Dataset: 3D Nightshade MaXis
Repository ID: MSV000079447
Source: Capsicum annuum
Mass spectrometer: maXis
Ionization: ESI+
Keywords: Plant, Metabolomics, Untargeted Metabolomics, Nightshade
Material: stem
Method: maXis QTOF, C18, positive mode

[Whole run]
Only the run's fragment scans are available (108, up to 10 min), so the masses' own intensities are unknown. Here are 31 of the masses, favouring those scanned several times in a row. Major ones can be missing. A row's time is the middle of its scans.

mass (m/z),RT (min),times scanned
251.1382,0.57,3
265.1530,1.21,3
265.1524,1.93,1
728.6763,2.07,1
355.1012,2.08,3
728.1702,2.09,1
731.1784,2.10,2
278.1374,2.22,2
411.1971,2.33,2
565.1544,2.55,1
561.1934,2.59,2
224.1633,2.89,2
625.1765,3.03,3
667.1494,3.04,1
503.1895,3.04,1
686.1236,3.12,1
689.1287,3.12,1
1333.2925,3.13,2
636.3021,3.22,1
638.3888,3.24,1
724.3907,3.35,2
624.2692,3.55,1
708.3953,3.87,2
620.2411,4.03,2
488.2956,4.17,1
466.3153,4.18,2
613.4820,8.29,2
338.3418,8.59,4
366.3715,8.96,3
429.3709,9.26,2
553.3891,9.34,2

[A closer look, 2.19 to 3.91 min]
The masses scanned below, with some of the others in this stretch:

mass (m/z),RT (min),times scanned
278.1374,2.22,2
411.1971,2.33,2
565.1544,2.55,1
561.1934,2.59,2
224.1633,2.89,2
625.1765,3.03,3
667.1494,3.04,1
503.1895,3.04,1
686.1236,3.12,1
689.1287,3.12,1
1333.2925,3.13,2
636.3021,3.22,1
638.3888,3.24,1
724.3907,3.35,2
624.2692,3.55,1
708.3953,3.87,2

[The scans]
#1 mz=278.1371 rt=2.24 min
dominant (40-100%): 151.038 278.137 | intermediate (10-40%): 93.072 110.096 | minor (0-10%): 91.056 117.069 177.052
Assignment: [M+H]+ of C15H19NO4; best candidate, uncertain: Convolidine, COc1cc(C(=O)OC2CC3CCC(C2)N3)ccc1O. Likely class: Benzene and substituted derivatives.
Peak formulas, by exact mass:
  110.096 C7H12N+ (loss of C8H8O4)
  117.069 C9H9+ (loss of C6H11NO4)
  151.038 C8H7O3+ (loss of C7H13NO)
  278.137 precursor
Chance of each structure for C15H19NO4 [M+H]+:
  0.59 Convolidine, COc1cc(C(=O)OC2CC3CCC(C2)N3)ccc1O
  0.41 other

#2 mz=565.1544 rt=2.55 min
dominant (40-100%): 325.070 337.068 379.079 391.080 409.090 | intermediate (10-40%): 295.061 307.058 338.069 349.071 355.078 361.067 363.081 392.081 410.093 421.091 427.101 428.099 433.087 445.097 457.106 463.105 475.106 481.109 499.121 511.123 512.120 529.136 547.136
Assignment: Composition C26H29O14+; not identified further.

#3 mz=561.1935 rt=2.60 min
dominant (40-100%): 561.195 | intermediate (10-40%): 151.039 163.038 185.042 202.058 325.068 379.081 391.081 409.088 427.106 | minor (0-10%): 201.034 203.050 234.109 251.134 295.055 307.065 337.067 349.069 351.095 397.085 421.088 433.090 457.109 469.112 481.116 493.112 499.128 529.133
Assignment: Composition C26H34NaO12+; not identified further. This scan alone may not settle the call.

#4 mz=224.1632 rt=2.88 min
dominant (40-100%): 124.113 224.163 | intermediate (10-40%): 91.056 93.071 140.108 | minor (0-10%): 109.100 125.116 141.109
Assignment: [M+H]+ of C13H21NO2; best candidate, uncertain: Tropigline, CC=C(C)C(=O)OC1CC2CCC(C1)N2C. Likely class: Tropane alkaloids.
Peak formulas, by exact mass:
  109.100 C8H13+ (loss of C5H9NO2)
  124.113 C8H14N+ (loss of C5H8O2)
  140.108 C8H14NO+ (loss of C5H8O)
  224.163 precursor
Chance of each structure for C13H21NO2 [M+H]+:
  0.58 Tropigline, CC=C(C)C(=O)OC1CC2CCC(C1)N2C
  0.05 CC=C(C)C(=O)OC12CCCC(CC1)N2C
  0.37 other

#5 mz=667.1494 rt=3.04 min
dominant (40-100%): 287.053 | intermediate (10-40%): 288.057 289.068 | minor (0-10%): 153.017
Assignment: Tentatively Luteolin 7-O-(2-apiosyl-6-malonyl)-glucoside, O=C(O)CC(=O)OCC1OC(Oc2cc(O)c3c(=O)cc(-c4ccc(O)c(O)c4)oc3c2)C(OC2OCC(O)(CO)C2O)C(O)C1O or a related isomer (C29H30O18, [M+H]+).
Peak formulas, by exact mass:
  287.053 C15H11O6+
Chance of each structure:
  0.32 Luteolin 7-O-(2-apiosyl-6-malonyl)-glucoside, O=C(O)CC(=O)OCC1OC(Oc2cc(O)c3c(=O)cc(-c4ccc(O)c(O)c4)oc3c2)C(OC2OCC(O)(CO)C2O)C(O)C1O as [M+H]+
  0.08 Cyanidin 3-(6''-malonylsambubioside), O=C(O)CC(=O)OCC1OC(Oc2cc3c(O)cc(O)cc3[o+]c2-c2ccc(O)c(O)c2)C(OC2OCC(O)C(O)C2O)C(O)C1O as [M]+
  0.60 other

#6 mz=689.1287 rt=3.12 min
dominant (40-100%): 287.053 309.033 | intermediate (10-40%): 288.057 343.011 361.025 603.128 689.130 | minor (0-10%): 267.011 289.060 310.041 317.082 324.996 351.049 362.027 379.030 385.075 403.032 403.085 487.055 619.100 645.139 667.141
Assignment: Tentatively Luteolin 7-O-(2-apiosyl-6-malonyl)-glucoside, O=C(O)CC(=O)OCC1OC(Oc2cc(O)c3c(=O)cc(-c4ccc(O)c(O)c4)oc3c2)C(OC2OCC(O)(CO)C2O)C(O)C1O or a related isomer (C29H30O18, [M+Na]+).
Peak formulas, by exact mass:
  267.011 C9H8NaO8+
  603.128 C26H28NaO15+ (loss of C3H2O3)
  645.139 C28H30NaO16+ (loss of CO2)
  689.130 precursor
Chance of each structure for C29H30O18 [M+Na]+:
  0.21 Luteolin 7-O-(2-apiosyl-6-malonyl)-glucoside, O=C(O)CC(=O)OCC1OC(Oc2cc(O)c3c(=O)cc(-c4ccc(O)c(O)c4)oc3c2)C(OC2OCC(O)(CO)C2O)C(O)C1O
  0.79 other

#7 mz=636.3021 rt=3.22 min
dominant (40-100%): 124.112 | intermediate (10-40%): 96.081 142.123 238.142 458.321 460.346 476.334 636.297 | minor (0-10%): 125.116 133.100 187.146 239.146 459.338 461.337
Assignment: Small ions: 124.112 C8H14N+, 96.081 C6H10N+. Candidate ion formulas, none certain: C27H51NNaO12S+, score 0.18. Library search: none.

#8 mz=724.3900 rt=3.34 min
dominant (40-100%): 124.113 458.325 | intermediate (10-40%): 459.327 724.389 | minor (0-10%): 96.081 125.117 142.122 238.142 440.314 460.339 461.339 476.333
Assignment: Ion formula probably C37H58NO13+.
Peak formulas, by exact mass:
  96.081 C6H10N+
  124.113 C8H14N+
  142.122 C8H16NO+
  440.314 C28H42NO3+
  458.325 C28H44NO4+
  461.339 C32H45O2+
  724.389 precursor

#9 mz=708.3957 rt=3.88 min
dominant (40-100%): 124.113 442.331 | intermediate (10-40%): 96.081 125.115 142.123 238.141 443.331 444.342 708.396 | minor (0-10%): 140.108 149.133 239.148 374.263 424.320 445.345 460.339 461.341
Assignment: Ion formula probably C37H58NO12+.
Peak formulas, by exact mass:
  96.081 C6H10N+
  124.113 C8H14N+
  140.108 C8H14NO+
  142.123 C8H16NO+
  149.133 C11H17+
  239.148 C10H23O6+
  424.320 C28H42NO2+
  442.331 C28H44NO3+
  461.341 C32H45O2+
  708.396 precursor

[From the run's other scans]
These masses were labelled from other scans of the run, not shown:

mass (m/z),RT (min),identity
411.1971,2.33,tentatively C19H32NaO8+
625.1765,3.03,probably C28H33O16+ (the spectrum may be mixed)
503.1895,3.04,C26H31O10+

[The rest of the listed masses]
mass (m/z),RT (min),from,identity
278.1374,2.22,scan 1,"tentatively Convolidine, C15H19NO4 [M+H]+"
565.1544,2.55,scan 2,probably C26H29O14+
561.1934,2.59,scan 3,probably C26H34NaO12+
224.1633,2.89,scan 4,"tentatively Tropigline, C13H21NO2 [M+H]+"
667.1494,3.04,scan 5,"tentatively Luteolin 7-O-(2-apiosyl-6-malonyl)-glucoside or an isomer, C29H30O18 [M+H]+"
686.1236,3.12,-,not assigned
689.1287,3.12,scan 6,"tentatively Luteolin 7-O-(2-apiosyl-6-malonyl)-glucoside or an isomer, C29H30O18 [M+Na]+"
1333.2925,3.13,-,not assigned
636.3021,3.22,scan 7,not assigned
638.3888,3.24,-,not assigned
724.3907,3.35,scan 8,tentatively C37H58NO13+
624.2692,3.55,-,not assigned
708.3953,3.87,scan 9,tentatively C37H58NO12+